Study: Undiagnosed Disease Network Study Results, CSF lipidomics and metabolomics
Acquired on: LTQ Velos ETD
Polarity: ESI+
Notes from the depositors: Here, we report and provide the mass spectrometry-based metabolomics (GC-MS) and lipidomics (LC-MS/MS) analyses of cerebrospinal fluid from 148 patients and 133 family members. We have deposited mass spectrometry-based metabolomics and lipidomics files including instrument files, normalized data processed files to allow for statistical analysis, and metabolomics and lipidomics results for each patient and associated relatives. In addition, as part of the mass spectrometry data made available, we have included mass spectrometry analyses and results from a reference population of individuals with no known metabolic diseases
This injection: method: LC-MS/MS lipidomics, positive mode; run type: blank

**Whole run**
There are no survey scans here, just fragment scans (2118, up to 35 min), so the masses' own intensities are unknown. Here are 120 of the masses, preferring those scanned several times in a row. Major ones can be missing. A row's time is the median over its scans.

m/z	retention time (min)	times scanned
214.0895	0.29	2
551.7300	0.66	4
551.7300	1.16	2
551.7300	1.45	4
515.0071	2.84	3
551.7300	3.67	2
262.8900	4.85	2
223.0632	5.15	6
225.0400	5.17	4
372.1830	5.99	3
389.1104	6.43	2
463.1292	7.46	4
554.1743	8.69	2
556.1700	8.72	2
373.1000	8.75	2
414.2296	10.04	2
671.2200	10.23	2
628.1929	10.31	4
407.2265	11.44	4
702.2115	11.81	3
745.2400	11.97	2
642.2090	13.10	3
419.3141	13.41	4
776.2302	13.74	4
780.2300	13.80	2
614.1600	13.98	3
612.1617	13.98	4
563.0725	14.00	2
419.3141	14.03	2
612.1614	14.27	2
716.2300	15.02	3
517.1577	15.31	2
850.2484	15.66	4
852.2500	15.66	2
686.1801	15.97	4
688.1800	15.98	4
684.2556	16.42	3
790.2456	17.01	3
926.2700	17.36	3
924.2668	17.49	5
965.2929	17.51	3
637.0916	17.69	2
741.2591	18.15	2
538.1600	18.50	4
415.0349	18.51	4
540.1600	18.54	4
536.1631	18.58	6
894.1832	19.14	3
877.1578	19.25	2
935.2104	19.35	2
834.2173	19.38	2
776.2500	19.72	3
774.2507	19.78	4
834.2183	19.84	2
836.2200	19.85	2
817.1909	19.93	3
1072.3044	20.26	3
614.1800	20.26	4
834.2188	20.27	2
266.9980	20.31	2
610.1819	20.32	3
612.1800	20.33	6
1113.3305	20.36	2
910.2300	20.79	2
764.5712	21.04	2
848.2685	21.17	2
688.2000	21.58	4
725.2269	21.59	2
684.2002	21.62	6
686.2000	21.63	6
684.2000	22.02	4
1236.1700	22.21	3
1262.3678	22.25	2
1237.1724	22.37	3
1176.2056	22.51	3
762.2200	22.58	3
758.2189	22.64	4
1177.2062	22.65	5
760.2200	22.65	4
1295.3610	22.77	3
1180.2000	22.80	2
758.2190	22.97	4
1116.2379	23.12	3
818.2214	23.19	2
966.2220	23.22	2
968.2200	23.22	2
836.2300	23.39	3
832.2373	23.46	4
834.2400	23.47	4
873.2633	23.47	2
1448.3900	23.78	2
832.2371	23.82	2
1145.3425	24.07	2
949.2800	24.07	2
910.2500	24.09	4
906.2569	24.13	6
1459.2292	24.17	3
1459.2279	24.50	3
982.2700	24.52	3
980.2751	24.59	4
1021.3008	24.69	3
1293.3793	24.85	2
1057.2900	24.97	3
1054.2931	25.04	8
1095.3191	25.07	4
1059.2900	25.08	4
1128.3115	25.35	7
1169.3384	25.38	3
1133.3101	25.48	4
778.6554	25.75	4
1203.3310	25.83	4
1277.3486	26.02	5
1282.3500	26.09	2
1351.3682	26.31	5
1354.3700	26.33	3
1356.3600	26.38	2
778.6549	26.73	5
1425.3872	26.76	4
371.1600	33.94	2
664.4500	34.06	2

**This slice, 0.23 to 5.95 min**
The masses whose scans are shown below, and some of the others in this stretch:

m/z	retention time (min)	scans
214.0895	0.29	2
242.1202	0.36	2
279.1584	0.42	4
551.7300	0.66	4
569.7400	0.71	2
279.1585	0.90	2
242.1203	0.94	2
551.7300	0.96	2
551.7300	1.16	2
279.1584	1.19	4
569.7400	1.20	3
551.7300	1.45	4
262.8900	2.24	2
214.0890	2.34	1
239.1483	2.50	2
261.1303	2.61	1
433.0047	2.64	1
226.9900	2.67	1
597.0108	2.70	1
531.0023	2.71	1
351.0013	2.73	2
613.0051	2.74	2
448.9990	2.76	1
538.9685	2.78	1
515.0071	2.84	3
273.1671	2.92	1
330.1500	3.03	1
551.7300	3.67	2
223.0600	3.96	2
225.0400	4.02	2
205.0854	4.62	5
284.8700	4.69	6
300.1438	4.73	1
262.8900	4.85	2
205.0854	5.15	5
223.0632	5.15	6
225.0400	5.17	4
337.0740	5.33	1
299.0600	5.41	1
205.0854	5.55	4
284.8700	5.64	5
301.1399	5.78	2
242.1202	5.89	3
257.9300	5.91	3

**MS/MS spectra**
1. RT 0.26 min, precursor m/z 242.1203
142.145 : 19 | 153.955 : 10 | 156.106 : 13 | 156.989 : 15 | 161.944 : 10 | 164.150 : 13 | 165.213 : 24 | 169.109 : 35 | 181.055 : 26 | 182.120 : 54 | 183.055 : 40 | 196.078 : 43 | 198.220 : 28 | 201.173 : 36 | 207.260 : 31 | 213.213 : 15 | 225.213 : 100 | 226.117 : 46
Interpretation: Tentative composition C12H20NO2S+. A better scan would help confirm this. Much of the strong signal is not assigned to this ion.

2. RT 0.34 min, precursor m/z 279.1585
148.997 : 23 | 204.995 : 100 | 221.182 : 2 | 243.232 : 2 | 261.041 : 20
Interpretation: Tentative composition C16H23O4+. A better scan would help confirm this. Much of the strong signal is not assigned to this ion.

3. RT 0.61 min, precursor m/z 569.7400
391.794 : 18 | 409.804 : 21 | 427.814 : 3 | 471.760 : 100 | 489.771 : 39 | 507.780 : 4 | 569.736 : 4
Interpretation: Likely inorganic or metal-containing ion. (p = 0.80)

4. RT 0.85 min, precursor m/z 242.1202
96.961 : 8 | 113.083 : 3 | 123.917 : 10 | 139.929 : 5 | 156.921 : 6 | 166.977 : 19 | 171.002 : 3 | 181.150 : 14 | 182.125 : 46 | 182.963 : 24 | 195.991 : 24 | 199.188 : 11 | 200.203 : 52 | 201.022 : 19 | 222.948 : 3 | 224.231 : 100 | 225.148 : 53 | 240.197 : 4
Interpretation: Tentative composition C12H20NO2S+. A better scan would help confirm this. Much of the strong signal is not assigned to this ion.

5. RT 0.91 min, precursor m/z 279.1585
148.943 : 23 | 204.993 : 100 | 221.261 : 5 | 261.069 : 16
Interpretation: Composition C16H23O4+; not identified further. A better scan would help confirm this. Much of the strong signal is not assigned to this ion.

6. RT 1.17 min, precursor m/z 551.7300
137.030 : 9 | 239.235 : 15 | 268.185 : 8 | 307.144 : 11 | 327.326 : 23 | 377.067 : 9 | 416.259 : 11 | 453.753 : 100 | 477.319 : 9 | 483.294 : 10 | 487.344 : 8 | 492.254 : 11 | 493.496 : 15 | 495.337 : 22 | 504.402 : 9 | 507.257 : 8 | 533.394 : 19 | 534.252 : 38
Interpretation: Likely inorganic or metal-containing ion. A better scan would help confirm this. (p = 0.78)

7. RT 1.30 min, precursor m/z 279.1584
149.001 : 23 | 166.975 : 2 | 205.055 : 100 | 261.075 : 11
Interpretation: Tentative composition C16H23O4+. A better scan would help confirm this. Much of the strong signal is not assigned to this ion.

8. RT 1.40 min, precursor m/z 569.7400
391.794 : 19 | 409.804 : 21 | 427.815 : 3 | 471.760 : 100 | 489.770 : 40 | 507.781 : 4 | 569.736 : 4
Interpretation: Likely inorganic or metal-containing ion. (p = 0.80)

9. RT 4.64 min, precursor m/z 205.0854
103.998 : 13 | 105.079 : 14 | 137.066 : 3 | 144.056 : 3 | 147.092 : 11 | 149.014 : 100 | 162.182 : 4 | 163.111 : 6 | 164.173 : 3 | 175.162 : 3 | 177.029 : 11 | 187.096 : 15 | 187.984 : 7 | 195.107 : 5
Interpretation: Tentative composition C12H13O3+. A better scan would help confirm this. Much of the strong signal is not assigned to this ion.

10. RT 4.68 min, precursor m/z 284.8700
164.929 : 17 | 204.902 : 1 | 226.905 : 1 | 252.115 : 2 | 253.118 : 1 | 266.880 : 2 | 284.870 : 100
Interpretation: Likely inorganic or metal-containing ion. (p = 0.80)

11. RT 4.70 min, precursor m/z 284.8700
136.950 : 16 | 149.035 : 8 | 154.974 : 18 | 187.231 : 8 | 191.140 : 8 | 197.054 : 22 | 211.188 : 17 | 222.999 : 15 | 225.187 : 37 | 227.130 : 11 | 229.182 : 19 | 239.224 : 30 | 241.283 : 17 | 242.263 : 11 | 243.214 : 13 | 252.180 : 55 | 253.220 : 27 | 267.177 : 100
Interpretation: Likely inorganic or metal-containing ion. A better scan would help confirm this. (p = 0.78)

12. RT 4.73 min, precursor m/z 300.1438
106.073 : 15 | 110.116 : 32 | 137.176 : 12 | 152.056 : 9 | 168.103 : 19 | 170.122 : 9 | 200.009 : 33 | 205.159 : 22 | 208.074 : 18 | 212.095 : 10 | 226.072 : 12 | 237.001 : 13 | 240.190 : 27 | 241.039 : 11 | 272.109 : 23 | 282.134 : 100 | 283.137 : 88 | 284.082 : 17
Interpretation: Neutral losses: H2O to 282.134, C5H8O4 to 168.103.

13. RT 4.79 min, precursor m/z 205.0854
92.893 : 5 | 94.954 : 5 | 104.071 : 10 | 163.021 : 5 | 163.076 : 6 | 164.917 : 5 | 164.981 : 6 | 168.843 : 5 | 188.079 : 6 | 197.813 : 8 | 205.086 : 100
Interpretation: Tentative composition C12H13O3+. A better scan would help confirm this.

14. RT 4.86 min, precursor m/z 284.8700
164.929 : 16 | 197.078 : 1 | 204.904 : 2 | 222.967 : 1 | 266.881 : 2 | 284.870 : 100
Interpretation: Likely inorganic or metal-containing ion. (p = 0.80)

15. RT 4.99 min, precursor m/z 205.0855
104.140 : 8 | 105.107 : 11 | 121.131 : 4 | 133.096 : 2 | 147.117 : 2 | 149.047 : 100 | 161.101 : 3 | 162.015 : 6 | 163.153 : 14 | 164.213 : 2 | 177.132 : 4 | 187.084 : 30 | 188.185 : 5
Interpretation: Tentative composition C12H13O3+. A better scan would help confirm this. Much of the strong signal is not assigned to this ion.

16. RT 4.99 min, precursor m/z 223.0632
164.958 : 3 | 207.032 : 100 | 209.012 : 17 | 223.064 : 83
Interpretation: Likely siloxane background ion. (p = 0.95)

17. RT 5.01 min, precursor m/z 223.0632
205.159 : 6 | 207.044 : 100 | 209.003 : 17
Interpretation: Likely siloxane background ion. A better scan would help confirm this. (p = 0.93)

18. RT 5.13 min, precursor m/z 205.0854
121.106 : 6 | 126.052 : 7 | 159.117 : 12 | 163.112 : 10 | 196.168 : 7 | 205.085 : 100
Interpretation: Tentative composition C12H13O3+. A better scan would help confirm this.

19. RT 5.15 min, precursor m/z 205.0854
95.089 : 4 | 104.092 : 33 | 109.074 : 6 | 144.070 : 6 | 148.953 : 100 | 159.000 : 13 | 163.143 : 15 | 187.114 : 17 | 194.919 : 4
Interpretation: Tentative composition C12H13O3+. A better scan would help confirm this. Much of the strong signal is not assigned to this ion.

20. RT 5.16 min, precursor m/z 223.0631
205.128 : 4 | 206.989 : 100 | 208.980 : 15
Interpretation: Tentative composition C11H12ClN2O+. A better scan would help confirm this. Much of the strong signal is not assigned to this ion.

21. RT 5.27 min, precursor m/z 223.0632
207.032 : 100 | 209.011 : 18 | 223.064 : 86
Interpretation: Tentative composition C11H12ClN2O+. (p = 0.71).
Peaks:
  207.032: C10H8ClN2O+
  223.064: precursor

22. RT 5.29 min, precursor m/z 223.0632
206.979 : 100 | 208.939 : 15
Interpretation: Tentative composition C11H12ClN2O+. A better scan would help confirm this. Much of the strong signal is not assigned to this ion.

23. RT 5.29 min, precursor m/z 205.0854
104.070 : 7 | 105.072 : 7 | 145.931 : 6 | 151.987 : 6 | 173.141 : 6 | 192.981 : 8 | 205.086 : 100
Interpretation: Tentative composition C12H13O3+. A better scan would help confirm this.

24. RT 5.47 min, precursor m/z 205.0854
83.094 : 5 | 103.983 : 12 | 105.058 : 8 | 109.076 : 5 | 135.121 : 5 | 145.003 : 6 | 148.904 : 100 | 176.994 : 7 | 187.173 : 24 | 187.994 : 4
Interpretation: Tentative composition C12H13O3+. A better scan would help confirm this. Much of the strong signal is not assigned to this ion.

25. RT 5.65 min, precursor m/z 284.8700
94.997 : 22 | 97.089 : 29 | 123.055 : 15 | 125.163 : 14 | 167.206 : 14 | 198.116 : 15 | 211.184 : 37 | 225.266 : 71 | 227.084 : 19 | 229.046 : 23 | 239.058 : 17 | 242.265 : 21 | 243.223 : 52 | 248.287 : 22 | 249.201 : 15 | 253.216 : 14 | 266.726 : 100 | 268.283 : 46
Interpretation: Likely inorganic or metal-containing ion. A better scan would help confirm this. (p = 0.78)

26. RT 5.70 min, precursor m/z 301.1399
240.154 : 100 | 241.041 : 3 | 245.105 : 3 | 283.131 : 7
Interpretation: Composition C16H22NaO4+; not identified further. Another ion of the same compound would help confirm this.

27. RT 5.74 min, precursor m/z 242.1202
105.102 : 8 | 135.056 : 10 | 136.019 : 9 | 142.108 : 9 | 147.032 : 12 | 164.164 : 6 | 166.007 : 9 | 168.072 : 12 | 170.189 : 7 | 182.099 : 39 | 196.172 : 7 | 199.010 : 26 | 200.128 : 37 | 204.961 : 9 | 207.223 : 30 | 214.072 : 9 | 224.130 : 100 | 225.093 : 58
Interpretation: Tentative composition C12H20NO2S+. Much of the strong signal is not assigned to this ion.

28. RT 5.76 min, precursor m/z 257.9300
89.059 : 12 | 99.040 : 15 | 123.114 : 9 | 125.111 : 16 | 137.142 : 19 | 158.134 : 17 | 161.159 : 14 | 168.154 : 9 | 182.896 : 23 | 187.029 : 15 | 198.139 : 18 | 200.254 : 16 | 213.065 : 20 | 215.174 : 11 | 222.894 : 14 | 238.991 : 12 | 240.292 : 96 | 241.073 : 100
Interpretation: Neutral losses: H2O + NH3 to 222.894.

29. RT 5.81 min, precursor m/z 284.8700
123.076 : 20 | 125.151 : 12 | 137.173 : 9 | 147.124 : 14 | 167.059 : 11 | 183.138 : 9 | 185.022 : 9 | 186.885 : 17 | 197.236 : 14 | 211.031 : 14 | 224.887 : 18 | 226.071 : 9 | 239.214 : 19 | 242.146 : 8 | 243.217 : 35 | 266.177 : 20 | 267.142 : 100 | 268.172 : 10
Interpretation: Likely inorganic or metal-containing ion. A better scan would help confirm this. (p = 0.77)

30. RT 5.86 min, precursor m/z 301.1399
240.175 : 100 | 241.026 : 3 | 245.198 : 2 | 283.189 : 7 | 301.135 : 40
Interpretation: Composition C16H22NaO4+; not identified further. Another ion of the same compound would help confirm this.

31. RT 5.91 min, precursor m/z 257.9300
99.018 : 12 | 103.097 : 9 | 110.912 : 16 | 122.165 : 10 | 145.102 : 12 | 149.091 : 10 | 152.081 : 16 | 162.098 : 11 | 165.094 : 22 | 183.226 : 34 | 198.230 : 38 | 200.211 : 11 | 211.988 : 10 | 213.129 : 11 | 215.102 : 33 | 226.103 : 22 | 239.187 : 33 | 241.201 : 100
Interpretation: Not annotated.

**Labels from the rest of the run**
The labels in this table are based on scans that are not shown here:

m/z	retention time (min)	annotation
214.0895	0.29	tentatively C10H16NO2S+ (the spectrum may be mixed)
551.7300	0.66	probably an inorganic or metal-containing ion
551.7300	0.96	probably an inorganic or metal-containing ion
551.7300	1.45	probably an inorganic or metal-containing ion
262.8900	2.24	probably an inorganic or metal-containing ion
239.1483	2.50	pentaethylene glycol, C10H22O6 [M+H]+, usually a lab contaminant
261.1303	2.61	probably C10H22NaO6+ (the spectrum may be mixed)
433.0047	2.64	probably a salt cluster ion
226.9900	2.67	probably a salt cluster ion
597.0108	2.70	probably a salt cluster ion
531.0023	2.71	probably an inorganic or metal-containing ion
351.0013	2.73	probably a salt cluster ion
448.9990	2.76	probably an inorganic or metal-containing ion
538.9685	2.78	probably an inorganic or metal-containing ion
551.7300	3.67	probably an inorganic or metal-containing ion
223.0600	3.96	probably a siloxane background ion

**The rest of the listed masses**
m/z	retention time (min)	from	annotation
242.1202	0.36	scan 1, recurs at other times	tentatively C12H20NO2S+ (the spectrum may be mixed) (perhaps background, or a peak's tail)
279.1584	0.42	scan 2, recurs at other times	tentatively C16H23O4+ (the spectrum may be mixed) (perhaps background, or a peak's tail)
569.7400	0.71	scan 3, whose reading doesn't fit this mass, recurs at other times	unknown (perhaps background, or a peak's tail)
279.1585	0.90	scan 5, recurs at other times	probably C16H23O4+ (the spectrum may be mixed) (perhaps background, or a peak's tail)
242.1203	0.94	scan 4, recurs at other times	tentatively C12H20NO2S+ (the spectrum may be mixed) (perhaps background, or a peak's tail)
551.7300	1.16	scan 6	probably an inorganic or metal-containing ion
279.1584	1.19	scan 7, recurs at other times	tentatively C16H23O4+ (the spectrum may be mixed) (perhaps background, or a peak's tail)
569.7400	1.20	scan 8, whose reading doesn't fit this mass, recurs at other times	unknown (perhaps background, or a peak's tail)
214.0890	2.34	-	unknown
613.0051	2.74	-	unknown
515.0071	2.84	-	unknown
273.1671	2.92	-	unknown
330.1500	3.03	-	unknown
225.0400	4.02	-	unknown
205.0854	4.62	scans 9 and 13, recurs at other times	tentatively C12H13O3+ (the spectrum may be mixed) (perhaps background, or a peak's tail)
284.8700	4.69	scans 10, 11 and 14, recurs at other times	probably an inorganic or metal-containing ion (perhaps background, or a peak's tail)
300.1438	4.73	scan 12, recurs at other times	unknown (perhaps background, or a peak's tail)
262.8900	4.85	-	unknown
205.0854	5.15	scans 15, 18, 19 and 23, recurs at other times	tentatively C12H13O3+ (the spectrum may be mixed) (perhaps background, or a peak's tail)
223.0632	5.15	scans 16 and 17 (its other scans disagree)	probably a siloxane background ion
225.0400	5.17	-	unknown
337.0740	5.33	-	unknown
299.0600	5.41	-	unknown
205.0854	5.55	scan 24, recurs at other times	tentatively C12H13O3+ (the spectrum may be mixed) (perhaps background, or a peak's tail)
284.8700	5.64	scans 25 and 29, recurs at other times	probably an inorganic or metal-containing ion (perhaps background, or a peak's tail)
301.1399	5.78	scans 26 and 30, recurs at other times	probably C16H22NaO4+ (perhaps background, or a peak's tail)
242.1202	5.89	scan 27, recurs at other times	tentatively C12H20NO2S+ (the spectrum may be mixed) (perhaps background, or a peak's tail)
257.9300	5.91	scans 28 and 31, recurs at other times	unknown (perhaps background, or a peak's tail)